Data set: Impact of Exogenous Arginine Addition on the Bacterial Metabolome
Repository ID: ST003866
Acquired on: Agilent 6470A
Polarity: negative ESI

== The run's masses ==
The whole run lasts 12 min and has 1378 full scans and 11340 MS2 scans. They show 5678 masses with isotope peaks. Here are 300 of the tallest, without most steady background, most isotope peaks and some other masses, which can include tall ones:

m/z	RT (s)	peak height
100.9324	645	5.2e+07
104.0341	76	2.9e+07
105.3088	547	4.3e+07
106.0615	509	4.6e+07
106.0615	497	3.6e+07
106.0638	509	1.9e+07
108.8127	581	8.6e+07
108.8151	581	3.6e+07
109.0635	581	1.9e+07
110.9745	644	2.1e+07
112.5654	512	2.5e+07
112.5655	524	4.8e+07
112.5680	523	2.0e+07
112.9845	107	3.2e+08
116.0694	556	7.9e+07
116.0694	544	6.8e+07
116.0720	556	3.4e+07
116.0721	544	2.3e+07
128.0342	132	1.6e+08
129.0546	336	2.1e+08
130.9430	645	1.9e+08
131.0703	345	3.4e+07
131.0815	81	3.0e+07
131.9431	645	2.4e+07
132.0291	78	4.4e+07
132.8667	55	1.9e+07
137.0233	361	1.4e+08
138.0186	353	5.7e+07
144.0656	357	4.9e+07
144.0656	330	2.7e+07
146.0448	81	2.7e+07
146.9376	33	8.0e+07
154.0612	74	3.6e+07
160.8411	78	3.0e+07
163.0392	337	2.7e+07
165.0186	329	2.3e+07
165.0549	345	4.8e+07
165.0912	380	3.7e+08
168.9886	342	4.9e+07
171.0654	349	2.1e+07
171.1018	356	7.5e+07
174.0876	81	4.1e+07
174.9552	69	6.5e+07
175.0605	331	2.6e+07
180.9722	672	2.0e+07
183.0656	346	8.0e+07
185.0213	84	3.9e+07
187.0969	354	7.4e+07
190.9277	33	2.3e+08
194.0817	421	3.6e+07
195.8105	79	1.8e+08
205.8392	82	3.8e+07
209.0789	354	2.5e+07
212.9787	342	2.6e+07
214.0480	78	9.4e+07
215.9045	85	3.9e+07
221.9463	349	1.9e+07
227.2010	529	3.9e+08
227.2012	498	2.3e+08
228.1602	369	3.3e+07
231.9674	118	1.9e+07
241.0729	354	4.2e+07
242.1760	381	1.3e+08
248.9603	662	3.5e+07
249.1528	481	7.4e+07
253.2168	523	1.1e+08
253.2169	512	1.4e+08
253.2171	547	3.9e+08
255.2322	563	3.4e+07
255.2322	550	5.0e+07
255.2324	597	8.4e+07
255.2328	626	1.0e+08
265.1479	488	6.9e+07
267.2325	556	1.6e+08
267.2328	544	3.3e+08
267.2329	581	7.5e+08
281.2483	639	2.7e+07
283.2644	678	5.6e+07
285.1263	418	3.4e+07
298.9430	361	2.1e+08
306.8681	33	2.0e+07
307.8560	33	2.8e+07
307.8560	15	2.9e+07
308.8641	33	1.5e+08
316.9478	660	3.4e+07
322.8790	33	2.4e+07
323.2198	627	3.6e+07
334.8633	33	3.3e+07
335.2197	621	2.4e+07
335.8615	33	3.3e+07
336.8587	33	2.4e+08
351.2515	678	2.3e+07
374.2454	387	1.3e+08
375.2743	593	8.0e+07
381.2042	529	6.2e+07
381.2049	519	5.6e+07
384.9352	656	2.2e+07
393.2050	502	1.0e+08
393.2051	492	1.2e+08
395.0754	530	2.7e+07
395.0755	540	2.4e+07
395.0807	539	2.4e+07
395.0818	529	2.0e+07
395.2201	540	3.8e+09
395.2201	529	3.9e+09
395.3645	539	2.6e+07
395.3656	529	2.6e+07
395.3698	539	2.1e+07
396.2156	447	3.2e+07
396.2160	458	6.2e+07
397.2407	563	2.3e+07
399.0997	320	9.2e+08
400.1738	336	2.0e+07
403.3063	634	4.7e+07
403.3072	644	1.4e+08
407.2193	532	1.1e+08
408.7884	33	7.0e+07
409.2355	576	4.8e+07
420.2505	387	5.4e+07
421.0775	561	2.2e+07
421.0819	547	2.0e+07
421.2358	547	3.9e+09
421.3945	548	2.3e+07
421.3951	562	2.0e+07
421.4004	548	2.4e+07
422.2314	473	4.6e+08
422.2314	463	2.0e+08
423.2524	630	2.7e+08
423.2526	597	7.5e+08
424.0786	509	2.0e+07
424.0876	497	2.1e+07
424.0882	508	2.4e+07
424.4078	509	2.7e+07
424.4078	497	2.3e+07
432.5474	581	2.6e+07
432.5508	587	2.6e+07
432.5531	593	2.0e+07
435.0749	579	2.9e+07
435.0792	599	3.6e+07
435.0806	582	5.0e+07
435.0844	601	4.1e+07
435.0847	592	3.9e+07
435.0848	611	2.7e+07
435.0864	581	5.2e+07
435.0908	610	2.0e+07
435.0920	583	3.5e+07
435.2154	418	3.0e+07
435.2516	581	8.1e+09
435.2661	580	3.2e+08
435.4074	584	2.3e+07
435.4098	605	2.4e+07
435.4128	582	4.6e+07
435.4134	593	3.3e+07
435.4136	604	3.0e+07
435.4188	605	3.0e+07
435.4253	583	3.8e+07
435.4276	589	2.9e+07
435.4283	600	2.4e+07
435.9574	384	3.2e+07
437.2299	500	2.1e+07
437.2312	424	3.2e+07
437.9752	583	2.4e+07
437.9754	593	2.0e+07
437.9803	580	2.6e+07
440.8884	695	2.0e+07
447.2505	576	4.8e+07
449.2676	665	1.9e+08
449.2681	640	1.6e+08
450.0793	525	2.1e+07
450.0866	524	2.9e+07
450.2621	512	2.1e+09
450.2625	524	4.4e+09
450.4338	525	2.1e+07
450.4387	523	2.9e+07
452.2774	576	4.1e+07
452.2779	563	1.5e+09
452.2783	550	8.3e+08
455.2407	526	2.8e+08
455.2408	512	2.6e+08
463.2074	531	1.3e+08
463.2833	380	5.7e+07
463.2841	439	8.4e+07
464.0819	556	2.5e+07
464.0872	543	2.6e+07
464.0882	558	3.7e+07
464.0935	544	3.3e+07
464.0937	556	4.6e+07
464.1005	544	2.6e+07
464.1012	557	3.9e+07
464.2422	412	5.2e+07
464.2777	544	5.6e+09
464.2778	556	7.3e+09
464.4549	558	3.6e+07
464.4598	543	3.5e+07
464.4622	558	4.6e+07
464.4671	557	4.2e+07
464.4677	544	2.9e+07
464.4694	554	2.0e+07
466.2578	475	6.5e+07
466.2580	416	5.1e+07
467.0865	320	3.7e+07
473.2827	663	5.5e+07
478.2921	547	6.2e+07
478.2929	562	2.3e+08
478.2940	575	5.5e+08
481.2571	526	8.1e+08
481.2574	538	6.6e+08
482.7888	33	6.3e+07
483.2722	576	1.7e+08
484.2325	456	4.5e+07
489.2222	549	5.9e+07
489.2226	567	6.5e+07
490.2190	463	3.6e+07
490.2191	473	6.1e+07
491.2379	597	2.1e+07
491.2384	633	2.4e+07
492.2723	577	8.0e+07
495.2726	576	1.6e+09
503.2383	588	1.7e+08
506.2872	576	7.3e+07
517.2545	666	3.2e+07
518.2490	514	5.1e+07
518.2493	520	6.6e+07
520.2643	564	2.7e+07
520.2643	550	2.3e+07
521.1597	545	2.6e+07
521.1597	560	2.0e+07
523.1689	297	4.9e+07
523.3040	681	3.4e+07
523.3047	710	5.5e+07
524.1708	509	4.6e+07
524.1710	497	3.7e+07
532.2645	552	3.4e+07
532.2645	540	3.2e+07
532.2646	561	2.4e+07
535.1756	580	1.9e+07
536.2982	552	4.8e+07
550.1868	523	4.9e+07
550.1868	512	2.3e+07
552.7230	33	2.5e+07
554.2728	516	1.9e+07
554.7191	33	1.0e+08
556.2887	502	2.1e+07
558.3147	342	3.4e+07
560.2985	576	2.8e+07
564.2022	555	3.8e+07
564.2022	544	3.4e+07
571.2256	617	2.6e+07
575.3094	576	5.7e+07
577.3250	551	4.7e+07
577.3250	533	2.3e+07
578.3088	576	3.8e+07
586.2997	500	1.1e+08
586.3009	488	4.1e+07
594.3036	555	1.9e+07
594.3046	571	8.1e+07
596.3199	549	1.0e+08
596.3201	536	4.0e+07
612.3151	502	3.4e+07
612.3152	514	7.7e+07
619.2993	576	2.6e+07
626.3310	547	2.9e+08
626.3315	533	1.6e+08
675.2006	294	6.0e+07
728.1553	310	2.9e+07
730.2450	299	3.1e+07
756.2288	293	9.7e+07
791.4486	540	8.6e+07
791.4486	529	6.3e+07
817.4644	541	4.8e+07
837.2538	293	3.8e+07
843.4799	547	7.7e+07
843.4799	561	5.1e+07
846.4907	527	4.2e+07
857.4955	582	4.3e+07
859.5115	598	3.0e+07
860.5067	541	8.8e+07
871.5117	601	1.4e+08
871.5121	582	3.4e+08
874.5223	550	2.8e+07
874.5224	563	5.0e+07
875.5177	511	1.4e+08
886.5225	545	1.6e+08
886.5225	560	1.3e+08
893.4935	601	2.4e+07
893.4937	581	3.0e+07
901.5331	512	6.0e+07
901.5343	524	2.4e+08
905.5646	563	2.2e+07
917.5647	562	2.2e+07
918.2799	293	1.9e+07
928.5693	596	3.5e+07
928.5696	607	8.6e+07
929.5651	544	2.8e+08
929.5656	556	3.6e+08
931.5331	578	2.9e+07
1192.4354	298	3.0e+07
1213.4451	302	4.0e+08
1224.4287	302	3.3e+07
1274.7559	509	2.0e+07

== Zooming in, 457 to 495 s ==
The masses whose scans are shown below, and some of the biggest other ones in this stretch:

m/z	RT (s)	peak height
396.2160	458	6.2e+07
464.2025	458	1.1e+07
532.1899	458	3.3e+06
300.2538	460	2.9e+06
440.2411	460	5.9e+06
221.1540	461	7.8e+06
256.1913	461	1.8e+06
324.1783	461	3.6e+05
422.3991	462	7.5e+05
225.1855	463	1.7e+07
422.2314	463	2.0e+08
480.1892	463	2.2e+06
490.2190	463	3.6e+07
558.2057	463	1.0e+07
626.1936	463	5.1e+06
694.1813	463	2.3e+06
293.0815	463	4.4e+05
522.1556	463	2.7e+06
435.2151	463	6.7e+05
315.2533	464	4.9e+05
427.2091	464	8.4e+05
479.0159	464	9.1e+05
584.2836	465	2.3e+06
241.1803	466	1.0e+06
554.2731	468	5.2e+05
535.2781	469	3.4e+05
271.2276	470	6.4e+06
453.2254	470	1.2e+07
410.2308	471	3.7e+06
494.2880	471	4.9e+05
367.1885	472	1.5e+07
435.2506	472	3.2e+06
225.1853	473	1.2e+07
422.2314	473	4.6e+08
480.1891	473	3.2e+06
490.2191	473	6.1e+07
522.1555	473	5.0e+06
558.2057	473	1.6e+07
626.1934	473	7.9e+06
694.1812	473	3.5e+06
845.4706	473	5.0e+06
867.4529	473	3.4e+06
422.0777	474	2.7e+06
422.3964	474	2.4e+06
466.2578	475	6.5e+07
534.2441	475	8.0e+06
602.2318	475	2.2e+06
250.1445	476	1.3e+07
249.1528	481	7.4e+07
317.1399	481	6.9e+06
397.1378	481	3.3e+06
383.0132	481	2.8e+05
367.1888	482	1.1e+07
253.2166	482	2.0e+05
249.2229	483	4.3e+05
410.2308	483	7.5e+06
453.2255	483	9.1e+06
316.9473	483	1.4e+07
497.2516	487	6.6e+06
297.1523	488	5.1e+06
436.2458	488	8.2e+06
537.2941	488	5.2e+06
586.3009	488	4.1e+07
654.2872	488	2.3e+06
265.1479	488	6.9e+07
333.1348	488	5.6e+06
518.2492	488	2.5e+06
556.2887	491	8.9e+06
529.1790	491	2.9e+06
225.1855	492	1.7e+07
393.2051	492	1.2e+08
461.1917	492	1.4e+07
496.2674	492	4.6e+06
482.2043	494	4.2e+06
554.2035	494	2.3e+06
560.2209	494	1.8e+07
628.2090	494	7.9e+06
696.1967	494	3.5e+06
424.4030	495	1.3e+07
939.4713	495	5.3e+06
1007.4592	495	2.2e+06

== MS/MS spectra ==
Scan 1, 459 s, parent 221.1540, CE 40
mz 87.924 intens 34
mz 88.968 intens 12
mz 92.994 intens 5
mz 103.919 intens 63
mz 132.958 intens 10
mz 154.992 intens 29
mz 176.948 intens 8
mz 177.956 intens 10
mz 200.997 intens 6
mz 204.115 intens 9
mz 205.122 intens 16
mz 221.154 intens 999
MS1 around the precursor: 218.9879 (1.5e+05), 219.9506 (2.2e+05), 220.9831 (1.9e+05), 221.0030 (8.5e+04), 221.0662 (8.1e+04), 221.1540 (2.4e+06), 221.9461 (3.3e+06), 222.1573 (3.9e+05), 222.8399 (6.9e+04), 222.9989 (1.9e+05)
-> C14H21O2-; most likely C14H22O2 as [M-H]-. No structure assigned.

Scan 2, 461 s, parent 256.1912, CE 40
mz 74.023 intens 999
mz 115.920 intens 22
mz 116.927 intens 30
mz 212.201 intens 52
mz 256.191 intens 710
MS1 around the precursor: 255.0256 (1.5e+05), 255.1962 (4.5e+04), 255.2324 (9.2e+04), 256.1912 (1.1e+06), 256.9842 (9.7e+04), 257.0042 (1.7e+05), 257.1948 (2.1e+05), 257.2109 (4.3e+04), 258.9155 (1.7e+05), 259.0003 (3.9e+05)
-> [M-H]- of C14H27NO3; probably N-Lauroylglycine, CCCCCCCCCCCC(=O)NCC(=O)O or a near isomer. (p = 0.83).
Fragment ions: 256.191: C14H26NO3- precursor; 212.201: C13H26NO- loss of CO2; 74.023: C2H4NO2- loss of C12H22O

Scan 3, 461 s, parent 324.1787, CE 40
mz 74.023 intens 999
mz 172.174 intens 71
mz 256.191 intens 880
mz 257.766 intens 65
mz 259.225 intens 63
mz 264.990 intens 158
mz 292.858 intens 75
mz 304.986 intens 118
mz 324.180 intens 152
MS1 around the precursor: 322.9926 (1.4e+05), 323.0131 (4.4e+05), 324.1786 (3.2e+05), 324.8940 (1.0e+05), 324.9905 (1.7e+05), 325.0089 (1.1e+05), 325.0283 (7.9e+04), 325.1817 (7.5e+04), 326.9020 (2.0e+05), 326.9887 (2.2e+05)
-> Appears at about the same time as scan 2, and together they fit one molecule, C14H27NO3, as [M-H]- there and [M-H+HCOONa]- here. [M-H+HCOONa]- of C14H27NO3; probably N-Lauroylglycine, CCCCCCCCCCCC(=O)NCC(=O)O or a near isomer. (p = 0.76). Likely class: Carboxylic acids and derivatives. This ion alone may not settle the call.
Fragment ions: 324.180: C15H27NNaO5- precursor; 256.191: C14H26NO3- loss of CHNaO2; 74.023: C2H4NO2-

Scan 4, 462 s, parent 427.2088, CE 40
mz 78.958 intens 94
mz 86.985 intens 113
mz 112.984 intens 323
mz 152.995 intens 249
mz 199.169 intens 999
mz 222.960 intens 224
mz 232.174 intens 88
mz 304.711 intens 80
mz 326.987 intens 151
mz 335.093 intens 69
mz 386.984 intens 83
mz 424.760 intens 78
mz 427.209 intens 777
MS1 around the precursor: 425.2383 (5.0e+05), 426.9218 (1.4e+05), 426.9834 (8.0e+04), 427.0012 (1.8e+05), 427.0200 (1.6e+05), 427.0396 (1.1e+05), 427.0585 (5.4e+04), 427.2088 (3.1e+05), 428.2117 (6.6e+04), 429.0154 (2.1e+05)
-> Ion formula C18H36O9P-; adduct and structure open. (p = 0.97).
Fragment ions: 427.209: C18H36O9P- precursor; 199.169: C12H23O2-; 152.995: C3H6O5P-; 78.958: O3P-

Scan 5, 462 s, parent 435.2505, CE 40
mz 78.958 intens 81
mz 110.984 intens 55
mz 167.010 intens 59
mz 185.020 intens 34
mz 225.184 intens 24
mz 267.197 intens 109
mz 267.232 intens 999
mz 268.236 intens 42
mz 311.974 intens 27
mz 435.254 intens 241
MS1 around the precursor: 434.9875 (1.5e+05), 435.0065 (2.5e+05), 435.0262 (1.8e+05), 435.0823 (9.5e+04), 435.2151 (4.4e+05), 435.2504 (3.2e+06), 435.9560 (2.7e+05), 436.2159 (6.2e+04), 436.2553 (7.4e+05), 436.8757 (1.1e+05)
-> [M-H]- of LPA 18:1, C21H41O7P. (p = 0.94).
Fragment ions: 435.254: C21H40O7P- precursor; 267.232: C17H31O2- loss of C4H9O5P; 167.010: C4H8O5P-; 110.984: CH4O4P-; 78.958: O3P-

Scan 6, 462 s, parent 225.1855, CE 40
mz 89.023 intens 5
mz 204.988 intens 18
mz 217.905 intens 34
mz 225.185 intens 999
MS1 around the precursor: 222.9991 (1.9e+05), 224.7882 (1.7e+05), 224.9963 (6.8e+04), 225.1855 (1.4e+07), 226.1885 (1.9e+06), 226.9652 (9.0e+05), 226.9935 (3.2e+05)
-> Best ion formula, uncertain: C14H25O2-.

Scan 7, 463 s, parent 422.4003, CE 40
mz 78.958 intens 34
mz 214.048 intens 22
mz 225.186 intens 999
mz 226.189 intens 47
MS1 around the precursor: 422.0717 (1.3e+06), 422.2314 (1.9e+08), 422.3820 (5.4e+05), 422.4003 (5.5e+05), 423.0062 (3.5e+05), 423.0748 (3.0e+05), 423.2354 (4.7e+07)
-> Tentative formulas, best first: C27H52NO2- 0.80. If right, neutral C27H53NO2, [M-H]-. The spectrum may be mixed.

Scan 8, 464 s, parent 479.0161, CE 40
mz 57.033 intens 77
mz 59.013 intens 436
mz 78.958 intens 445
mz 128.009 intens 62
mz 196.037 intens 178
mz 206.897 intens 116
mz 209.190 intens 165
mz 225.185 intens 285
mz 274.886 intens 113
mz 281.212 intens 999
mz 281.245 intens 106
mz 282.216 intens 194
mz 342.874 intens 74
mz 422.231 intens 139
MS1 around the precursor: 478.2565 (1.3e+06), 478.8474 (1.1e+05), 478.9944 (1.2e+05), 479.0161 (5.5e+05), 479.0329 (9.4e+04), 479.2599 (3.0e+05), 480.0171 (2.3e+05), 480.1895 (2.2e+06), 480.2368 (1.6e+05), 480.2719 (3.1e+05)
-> Not annotated. The spectrum may be mixed.

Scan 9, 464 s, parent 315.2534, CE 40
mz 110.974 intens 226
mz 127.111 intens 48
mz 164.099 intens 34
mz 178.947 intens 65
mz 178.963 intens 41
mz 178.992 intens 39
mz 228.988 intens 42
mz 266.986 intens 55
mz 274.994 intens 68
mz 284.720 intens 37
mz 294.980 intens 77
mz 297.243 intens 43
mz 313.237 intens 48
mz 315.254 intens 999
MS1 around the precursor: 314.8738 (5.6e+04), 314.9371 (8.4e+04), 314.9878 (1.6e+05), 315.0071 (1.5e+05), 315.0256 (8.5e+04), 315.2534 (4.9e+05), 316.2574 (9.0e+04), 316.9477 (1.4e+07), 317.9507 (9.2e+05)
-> Best ion formula, uncertain: C18H35O4-. The spectrum may be mixed.

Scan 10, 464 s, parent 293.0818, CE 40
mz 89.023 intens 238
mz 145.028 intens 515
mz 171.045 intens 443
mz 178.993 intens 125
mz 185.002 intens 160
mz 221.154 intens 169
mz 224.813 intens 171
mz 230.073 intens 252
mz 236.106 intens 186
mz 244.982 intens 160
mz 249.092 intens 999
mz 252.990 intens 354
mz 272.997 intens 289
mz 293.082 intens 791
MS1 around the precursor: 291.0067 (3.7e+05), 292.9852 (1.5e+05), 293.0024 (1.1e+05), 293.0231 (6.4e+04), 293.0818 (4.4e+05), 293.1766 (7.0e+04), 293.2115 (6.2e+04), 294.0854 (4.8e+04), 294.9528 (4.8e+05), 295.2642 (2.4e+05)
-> Best ion formula, uncertain: C18H13O4-. A better scan would help confirm this. The spectrum may be mixed.

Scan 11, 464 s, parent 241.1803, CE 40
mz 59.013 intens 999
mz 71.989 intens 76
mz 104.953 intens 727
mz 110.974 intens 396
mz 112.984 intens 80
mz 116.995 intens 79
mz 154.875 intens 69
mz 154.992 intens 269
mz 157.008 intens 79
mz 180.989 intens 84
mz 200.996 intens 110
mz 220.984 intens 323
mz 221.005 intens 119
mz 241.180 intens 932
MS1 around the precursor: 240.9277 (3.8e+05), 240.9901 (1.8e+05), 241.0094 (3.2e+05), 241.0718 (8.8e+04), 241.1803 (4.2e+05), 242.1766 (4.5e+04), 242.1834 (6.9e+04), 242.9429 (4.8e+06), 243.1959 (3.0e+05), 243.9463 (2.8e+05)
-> Best ion formula, uncertain: C14H25O3-. This spectrum alone may not be enough to confirm it. The spectrum may be mixed.

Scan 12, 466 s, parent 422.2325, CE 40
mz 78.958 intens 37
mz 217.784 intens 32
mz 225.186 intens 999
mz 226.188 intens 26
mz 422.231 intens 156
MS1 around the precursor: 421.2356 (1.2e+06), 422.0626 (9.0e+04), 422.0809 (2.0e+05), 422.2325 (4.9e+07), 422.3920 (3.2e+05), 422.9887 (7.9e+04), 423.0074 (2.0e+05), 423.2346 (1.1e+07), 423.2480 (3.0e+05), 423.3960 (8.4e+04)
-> Lipid: LPE 14:1 (C19H38NO7P, [M-H]-).
Fragment ions: 422.231: C19H37NO7P- precursor; 225.186: C14H25O2- loss of C5H12NO5P

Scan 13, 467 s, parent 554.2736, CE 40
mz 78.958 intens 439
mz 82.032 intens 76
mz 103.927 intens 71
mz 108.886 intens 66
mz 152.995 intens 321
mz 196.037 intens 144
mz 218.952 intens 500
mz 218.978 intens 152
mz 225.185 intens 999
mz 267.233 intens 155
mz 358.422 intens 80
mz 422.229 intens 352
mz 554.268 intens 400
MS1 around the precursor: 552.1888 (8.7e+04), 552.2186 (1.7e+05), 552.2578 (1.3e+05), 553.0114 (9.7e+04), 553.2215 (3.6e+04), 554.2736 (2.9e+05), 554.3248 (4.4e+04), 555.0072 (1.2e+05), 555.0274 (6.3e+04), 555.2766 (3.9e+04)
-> Best ion formula, uncertain: C24H45NO11P-. This ion alone may not settle the call. (p = 0.52).
Fragment ions: 554.268: C24H45NO11P- precursor; 422.229: C19H37NO7P- loss of C5H8O4; 225.185: C14H25O2-; 196.037: C5H11NO5P-; 152.995: C3H6O5P-; 78.958: O3P-

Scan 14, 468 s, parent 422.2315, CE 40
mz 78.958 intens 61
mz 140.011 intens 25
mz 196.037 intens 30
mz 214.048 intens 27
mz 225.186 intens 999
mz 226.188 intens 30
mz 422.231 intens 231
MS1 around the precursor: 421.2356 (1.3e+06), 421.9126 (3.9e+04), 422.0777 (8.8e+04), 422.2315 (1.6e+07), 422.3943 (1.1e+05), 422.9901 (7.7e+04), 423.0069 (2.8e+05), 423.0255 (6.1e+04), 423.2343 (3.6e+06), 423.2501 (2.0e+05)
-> LPE 14:1, C19H38NO7P, [M-H]-; lysophosphatidylethanolamine by its class-specific fragments.
Fragment ions: 422.231: C19H37NO7P- precursor; 225.186: C14H25O2- loss of C5H12NO5P; 78.958: O3P-

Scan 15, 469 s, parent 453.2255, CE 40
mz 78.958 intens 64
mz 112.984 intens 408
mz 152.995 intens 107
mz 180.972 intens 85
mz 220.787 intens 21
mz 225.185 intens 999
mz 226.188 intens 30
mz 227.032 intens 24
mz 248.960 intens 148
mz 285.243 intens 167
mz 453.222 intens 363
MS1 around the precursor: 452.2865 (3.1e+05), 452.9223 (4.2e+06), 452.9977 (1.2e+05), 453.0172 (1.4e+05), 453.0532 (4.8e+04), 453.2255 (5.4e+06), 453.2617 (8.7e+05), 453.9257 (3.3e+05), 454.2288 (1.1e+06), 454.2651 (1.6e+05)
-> [M-H]- of LPG 14:1, C20H39O9P. (p = 0.92).
Fragment ions: 453.222: C20H38O9P- precursor; 285.243: C17H33O3- loss of C3H5O6P; 225.185: C14H25O2-; 152.995: C3H6O5P-; 78.958: O3P-

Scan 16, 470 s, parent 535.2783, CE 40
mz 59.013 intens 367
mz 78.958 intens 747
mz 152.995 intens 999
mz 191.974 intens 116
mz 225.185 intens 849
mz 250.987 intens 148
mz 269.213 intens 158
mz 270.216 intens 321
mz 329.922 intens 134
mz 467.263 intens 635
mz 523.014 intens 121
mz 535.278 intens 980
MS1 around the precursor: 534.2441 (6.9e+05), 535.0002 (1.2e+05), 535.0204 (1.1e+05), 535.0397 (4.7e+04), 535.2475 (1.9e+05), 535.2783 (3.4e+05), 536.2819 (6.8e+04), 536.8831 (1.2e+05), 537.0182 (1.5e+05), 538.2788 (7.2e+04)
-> Tentative formulas, best first: C23H45N4O6P2- 0.30. The spectrum may be mixed.

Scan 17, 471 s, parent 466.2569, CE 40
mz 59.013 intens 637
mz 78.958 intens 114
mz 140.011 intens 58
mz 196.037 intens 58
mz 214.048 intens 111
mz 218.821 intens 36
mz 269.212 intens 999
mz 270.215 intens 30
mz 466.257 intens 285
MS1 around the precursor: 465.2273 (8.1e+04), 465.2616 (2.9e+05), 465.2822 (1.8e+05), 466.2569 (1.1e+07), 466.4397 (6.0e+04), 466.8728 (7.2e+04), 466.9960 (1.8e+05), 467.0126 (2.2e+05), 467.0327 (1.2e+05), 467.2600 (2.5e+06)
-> Ion formula C21H41NO8P-; adduct and structure open. (p = 0.98).
Fragment ions: 466.257: C21H41NO8P- precursor; 269.212: C16H29O3- loss of C5H12NO5P; 214.048: C5H13NO6P-; 196.037: C5H11NO5P-; 140.011: C2H7NO4P-; 78.958: O3P-; 59.013: C2H3O2-

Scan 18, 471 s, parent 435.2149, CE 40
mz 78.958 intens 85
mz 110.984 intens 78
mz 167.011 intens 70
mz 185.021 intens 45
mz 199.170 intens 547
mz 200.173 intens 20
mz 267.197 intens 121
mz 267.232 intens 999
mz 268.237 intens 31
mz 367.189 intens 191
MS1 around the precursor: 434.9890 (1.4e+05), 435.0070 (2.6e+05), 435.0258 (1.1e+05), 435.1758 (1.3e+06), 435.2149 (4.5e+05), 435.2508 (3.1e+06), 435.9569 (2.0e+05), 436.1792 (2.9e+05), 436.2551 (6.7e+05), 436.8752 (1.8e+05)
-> Tentatively the lipid LPG 14:1 (C20H39O9P, [M-H-H2O]-). This ion alone may not settle the call. (p = 0.54) The spectrum may be mixed.
Fragment ions: 367.189: C16H32O7P- loss of C4H4O; 267.232: C17H31O2- loss of C3H5O6P; 199.170: C12H23O2-; 185.021: C4H10O6P-; 167.011: C4H8O5P-; 110.984: CH4O4P-; 78.958: O3P-

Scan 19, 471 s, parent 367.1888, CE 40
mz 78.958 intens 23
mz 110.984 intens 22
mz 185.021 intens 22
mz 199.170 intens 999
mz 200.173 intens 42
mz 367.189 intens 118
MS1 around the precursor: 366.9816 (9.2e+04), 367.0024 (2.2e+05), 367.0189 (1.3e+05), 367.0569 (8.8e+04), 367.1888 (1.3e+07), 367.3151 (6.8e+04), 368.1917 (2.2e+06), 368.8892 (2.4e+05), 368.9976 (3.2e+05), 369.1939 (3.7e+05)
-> C16H32O7P-; most likely C16H33O7P as [M-H]-. No structure assigned. (p = 0.97).
Chance of each structure for C16H33O7P [M-H]-: CCCCCCCCCCCC(=O)OCC(O)COP(=O)(O)OC (in silico) (14%); (2-methoxy-3-phosphonooxypropyl) dodecanoate, CCCCCCCCCCCC(=O)OCC(COP(=O)(O)O)OC (8%); CCCCCCCCCCCC(=O)OC(CO)COP(=O)(O)OC (in silico) (5%); something else (73%)
Fragment ions: 367.189: C16H32O7P- precursor; 199.170: C12H23O2- loss of C4H9O5P

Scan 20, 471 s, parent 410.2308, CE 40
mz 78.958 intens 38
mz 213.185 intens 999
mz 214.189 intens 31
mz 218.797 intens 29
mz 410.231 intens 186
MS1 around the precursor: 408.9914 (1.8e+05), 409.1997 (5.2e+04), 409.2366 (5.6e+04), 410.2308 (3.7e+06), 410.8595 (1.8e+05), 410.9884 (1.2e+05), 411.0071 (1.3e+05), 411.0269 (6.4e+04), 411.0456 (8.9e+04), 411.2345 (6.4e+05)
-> lysophosphatidylethanolamine; LPE 13:0; C18H38NO7P; [M-H]-.
Fragment ions: 410.231: C18H37NO7P- precursor; 213.185: C13H25O2- loss of C5H12NO5P

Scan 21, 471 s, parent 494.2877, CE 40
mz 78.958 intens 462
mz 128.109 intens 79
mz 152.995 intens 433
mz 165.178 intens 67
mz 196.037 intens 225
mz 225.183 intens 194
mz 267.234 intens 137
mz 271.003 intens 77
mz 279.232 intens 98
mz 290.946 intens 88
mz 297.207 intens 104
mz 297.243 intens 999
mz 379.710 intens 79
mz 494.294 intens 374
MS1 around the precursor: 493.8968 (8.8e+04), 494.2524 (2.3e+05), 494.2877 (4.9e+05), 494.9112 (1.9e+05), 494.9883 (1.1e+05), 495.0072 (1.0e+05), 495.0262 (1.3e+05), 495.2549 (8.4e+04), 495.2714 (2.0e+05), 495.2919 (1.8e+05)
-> Ion formula C23H45NO8P-; adduct and structure open. (p = 0.98).
Fragment ions: 297.243: C18H33O3- loss of C5H12NO5P; 279.232: C18H31O2-; 225.183: C14H25O2-; 196.037: C5H11NO5P-; 152.995: C3H6O5P-; 78.958: O3P-

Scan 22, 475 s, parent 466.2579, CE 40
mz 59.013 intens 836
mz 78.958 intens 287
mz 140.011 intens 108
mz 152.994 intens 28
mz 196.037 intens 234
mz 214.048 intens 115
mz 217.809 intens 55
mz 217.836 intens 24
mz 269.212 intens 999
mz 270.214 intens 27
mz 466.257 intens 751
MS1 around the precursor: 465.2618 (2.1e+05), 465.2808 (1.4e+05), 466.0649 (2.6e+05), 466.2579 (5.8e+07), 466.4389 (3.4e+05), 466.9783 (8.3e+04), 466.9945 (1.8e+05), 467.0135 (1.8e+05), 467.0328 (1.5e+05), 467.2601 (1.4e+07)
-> Ion formula C21H41NO8P-; adduct and structure open. (p = 0.98).
Fragment ions: 466.257: C21H41NO8P- precursor; 269.212: C16H29O3- loss of C5H12NO5P; 214.048: C5H13NO6P-; 196.037: C5H11NO5P-; 140.011: C2H7NO4P-; 78.958: O3P-; 59.013: C2H3O2-

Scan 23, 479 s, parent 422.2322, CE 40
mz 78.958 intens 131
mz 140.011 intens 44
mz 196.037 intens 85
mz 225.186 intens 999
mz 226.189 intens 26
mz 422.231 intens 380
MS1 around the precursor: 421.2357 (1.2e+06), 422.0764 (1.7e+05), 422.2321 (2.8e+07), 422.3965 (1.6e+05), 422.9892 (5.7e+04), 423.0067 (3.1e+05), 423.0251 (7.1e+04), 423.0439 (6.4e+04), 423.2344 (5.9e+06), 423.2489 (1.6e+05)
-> Fragments are those of a lysophosphatidylethanolamine. Mass fits LPE 14:1, C19H38NO7P, as [M-H]-.
Fragment ions: 422.231: C19H37NO7P- precursor; 225.186: C14H25O2- loss of C5H12NO5P; 196.037: C5H11NO5P-; 140.011: C2H7NO4P-; 78.958: O3P-

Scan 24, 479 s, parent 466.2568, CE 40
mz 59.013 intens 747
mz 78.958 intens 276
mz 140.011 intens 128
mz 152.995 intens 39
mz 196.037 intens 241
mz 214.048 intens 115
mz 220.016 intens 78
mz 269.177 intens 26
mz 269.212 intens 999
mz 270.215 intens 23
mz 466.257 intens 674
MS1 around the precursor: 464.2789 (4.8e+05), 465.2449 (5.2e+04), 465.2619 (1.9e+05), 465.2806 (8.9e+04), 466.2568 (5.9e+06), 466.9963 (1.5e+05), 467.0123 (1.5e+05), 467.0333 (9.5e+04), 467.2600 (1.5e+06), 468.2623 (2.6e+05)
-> Ion formula C21H41NO8P-; adduct and structure open. (p = 0.98).
Fragment ions: 466.257: C21H41NO8P- precursor; 269.212: C16H29O3- loss of C5H12NO5P; 220.016: C10H7NO3P-; 214.048: C5H13NO6P-; 196.037: C5H11NO5P-; 140.011: C2H7NO4P-; 78.958: O3P-; 59.013: C2H3O2-

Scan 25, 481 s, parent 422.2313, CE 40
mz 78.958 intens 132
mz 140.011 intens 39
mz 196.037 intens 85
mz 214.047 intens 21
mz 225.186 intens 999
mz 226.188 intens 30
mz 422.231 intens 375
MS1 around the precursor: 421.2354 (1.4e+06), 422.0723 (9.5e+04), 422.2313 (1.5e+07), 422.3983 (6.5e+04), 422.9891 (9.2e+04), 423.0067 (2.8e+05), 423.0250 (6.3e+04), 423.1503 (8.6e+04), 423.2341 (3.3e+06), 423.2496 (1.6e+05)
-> LPE 14:1, C19H38NO7P, [M-H]-; lysophosphatidylethanolamine by its class-specific fragments.
Fragment ions: 422.231: C19H37NO7P- precursor; 225.186: C14H25O2- loss of C5H12NO5P; 196.037: C5H11NO5P-; 78.958: O3P-

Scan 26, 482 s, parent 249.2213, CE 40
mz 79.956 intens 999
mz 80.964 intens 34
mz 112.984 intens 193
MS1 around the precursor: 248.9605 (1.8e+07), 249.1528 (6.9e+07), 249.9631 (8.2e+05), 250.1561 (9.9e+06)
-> Best ion formula, uncertain: C17H29O-. This ion alone may not settle the call. The spectrum may be mixed.

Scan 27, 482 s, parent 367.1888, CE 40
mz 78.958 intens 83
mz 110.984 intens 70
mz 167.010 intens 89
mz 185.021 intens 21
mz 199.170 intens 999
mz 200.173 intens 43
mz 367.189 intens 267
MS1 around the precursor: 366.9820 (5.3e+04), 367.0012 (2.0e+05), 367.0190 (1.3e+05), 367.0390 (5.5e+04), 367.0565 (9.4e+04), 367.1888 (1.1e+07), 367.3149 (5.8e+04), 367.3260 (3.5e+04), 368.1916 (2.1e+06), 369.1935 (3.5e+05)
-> C16H32O7P-; most likely C16H33O7P as [M-H]-. No structure assigned. (p = 0.97). Likely class: Glycerophospholipids.
Chance of each structure for C16H33O7P [M-H]-: CCCCCCCCCCCC(=O)OCC(O)COP(=O)(O)OC (in silico) (14%); (2-methoxy-3-phosphonooxypropyl) dodecanoate, CCCCCCCCCCCC(=O)OCC(COP(=O)(O)O)OC (8%); CCCCCCCCCCCC(=O)OC(CO)COP(=O)(O)OC (in silico) (5%); something else (73%)
Fragment ions: 367.189: C16H32O7P- precursor; 199.170: C12H23O2- loss of C4H9O5P; 167.010: C4H8O5P-; 110.984: CH4O4P-; 78.958: O3P-

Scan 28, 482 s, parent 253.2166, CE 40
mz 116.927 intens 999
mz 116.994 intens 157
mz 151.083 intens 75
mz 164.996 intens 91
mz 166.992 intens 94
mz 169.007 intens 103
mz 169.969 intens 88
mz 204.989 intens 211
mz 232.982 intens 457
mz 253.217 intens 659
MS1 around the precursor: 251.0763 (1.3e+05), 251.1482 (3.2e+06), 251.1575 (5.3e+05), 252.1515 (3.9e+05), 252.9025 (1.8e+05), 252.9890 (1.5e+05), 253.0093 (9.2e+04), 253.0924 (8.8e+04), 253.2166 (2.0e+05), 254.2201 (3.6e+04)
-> Best ion formula, uncertain: C16H29O2-. Possibly formed in the source. Some main peaks are unassigned, so the spectrum may be mixed. The spectrum may be mixed.

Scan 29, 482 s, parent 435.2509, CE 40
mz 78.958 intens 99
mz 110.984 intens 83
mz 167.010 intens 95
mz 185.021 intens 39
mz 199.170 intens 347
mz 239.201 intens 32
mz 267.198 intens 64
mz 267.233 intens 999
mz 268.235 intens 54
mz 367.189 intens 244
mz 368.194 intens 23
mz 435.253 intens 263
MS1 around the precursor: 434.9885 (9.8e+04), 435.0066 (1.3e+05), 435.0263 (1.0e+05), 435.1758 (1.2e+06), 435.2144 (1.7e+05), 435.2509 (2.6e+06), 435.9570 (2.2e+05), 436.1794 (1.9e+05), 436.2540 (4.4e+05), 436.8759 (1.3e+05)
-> C21H40O7P-; most likely C21H41O7P as [M-H]-. No structure assigned. (p = 0.90).
Chance of each structure for C21H41O7P [M-H]-: CCCCCCCC=CCCCCCCCC(=O)OCC(O)COP(=O)(O)OC (in silico) (14%); something else (86%)
Fragment ions: 435.253: C21H40O7P- precursor; 367.189: C16H32O7P- loss of C5H8; 267.233: C17H31O2- loss of C4H9O5P; 199.170: C12H23O2-; 167.010: C4H8O5P-; 110.984: CH4O4P-; 78.958: O3P-

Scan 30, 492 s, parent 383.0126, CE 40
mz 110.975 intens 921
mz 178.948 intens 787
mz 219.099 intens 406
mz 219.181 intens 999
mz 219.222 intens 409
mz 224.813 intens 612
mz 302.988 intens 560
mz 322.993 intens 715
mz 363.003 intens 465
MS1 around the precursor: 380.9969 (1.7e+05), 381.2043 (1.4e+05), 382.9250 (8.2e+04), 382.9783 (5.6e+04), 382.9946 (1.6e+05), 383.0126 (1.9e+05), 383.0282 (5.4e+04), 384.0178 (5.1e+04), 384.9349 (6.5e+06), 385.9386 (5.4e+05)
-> Likely inorganic or metal-containing ion. A better scan would help confirm this. (p = 0.78) The spectrum may be mixed.

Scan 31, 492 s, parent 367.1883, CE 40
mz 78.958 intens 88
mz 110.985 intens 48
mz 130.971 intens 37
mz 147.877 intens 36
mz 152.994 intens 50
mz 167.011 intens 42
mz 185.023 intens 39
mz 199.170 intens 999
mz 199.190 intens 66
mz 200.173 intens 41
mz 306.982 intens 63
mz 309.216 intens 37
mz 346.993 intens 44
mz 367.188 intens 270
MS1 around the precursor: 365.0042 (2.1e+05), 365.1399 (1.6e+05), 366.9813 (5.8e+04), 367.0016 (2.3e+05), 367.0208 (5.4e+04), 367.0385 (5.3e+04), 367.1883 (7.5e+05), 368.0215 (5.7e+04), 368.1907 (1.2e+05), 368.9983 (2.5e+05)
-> C16H32O7P-; most likely C16H33O7P as [M-H]-. No structure assigned. (p = 0.94).
Chance of each structure for C16H33O7P [M-H]-: CCCCCCCCCCCC(=O)OCC(O)COP(=O)(O)OC (in silico) (14%); (2-methoxy-3-phosphonooxypropyl) dodecanoate, CCCCCCCCCCCC(=O)OCC(COP(=O)(O)O)OC (8%); CCCCCCCCCCCC(=O)OC(CO)COP(=O)(O)OC (in silico) (5%); something else (73%)
Fragment ions: 367.188: C16H32O7P- precursor; 199.170: C12H23O2- loss of C4H9O5P; 167.011: C4H8O5P-; 152.994: C3H6O5P-; 110.985: CH4O4P-; 78.958: O3P-

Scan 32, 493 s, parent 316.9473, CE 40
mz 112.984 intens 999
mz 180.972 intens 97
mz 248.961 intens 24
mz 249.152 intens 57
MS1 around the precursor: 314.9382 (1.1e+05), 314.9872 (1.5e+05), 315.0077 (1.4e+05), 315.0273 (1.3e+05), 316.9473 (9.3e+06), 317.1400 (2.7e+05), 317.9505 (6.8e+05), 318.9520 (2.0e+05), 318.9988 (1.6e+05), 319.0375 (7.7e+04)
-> Likely salt cluster ion: C5HO6F6Na2-. (p = 0.95)

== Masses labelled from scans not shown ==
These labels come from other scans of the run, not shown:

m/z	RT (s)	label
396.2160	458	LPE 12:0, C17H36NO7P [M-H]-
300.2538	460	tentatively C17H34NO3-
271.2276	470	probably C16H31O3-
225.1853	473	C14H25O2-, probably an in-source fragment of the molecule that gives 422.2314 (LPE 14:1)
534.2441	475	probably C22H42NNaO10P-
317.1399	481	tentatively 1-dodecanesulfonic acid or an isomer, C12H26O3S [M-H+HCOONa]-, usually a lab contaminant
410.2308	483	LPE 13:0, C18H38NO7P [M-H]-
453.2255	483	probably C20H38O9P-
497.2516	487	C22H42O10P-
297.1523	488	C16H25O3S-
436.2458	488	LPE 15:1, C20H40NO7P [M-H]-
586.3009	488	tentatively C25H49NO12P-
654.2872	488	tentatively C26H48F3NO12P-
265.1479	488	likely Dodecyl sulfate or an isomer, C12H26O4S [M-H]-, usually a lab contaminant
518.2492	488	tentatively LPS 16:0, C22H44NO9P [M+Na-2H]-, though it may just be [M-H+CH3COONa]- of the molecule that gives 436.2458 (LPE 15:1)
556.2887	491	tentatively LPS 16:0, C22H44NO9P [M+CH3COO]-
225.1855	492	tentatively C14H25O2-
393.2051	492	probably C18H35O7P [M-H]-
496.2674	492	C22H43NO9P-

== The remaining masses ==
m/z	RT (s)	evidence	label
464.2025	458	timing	probably [M-H+HCOONa]- of the molecule that gives 396.2160 (LPE 12:0)
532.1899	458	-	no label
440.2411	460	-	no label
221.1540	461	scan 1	probably C14H22O2 [M-H]-
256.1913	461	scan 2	likely N-Lauroylglycine or an isomer, C14H27NO3 [M-H]-
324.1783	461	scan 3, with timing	probably [M-H+HCOONa]- of the molecule that gives 256.1913 (likely N-Lauroylglycine or an isomer)
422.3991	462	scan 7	no label
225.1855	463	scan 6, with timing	C14H25O2-, probably an in-source fragment of the molecule that gives 422.2314 (LPE 14:1)
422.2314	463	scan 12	LPE 14:1, C19H38NO7P [M-H]-
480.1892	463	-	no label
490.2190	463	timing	probably [M-H+HCOONa]- of the molecule that gives 422.2314 (LPE 14:1)
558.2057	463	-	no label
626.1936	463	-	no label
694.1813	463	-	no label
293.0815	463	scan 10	tentatively C18H13O4- (the spectrum may be mixed)
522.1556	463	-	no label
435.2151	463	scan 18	tentatively LPG 14:1, C20H39O9P [M-H-H2O]- (the spectrum may be mixed)
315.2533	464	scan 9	tentatively C18H35O4- (the spectrum may be mixed)
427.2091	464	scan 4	C18H36O9P-
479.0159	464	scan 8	no label
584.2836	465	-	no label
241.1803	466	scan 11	tentatively C14H25O3- (the spectrum may be mixed)
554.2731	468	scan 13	tentatively C24H45NO11P-
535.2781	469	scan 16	no label
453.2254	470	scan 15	LPG 14:1, C20H39O9P [M-H]-
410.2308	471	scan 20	LPE 13:0, C18H38NO7P [M-H]-
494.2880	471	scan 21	C23H45NO8P-
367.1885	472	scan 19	probably C16H33O7P [M-H]-
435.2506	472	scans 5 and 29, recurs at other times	LPA 18:1, C21H41O7P [M-H]- (perhaps background, or a peak's tail)
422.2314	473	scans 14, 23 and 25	LPE 14:1, C19H38NO7P [M-H]-
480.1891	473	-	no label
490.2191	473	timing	probably [M-H+HCOONa]- of the molecule that gives 422.2314 (LPE 14:1)
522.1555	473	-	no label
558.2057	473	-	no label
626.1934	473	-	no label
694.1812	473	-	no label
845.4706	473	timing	probably [2M-H]- of the molecule that gives 422.2314 (LPE 14:1)
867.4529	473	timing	probably [2M+Na-2H]- of the molecule that gives 422.2314 (LPE 14:1)
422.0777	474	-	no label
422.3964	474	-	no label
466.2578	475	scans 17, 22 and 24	C21H41NO8P-
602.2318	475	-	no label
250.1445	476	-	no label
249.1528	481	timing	probably [M-H]- of the molecule that gives 317.1399 (tentatively 1-dodecanesulfonic acid or an isomer), usually a lab contaminant
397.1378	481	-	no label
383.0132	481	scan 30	probably an inorganic or metal-containing ion
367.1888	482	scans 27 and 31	probably C16H33O7P [M-H]-
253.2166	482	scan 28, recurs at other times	tentatively C16H29O2- (the spectrum may be mixed) (perhaps background, or a peak's tail)
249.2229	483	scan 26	tentatively C17H29O- (the spectrum may be mixed)
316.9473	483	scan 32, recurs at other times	probably a salt cluster ion (perhaps background, or a peak's tail)
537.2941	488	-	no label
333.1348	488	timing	probably [M-H+HCOONa]- of the molecule that gives 265.1479 (likely Dodecyl sulfate or an isomer), usually a lab contaminant
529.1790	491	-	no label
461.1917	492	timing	probably [M-H+HCOONa]- of the molecule that gives 393.2051 (C18H35O7P)
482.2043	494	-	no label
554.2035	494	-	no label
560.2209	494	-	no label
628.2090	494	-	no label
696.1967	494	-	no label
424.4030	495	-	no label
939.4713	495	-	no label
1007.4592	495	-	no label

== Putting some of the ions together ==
- At 458 s, 2 masses probably come from one molecule, LPE 12:0 (C17H36NO7P): 396.2160 [M-H]- and 464.2025 [M-H+HCOONa]-.
- At 461 s, 2 masses probably come from one molecule, likely N-Lauroylglycine or an isomer (C14H27NO3): 256.1913 [M-H]- and 324.1783 [M-H+HCOONa]-.
- At 463 s, 3 masses probably come from one molecule, LPE 14:1 (C19H38NO7P): 422.2314 [M-H]-, 490.2190 [M-H+HCOONa]- and 225.1855 fragment.
- At 473 s, 5 masses probably come from one molecule, LPE 14:1 (C19H38NO7P): 422.2314 [M-H]-, 490.2191 [M-H+HCOONa]-, 845.4706 [2M-H]-, 867.4529 [2M+Na-2H]- and 225.1853 fragment.
- At 481 s, 2 masses probably come from one molecule, tentatively 1-dodecanesulfonic acid or an isomer (C12H26O3S), usually a lab contaminant: 317.1399 [M-H+HCOONa]- and 249.1528 [M-H]-.
- At 488 s, 2 masses probably come from one molecule, likely Dodecyl sulfate or an isomer (C12H26O4S), usually a lab contaminant: 265.1479 [M-H]- and 333.1348 [M-H+HCOONa]-.
- At 492 s, 2 masses probably come from one molecule, C18H35O7P: 393.2051 [M-H]- and 461.1917 [M-H+HCOONa]-.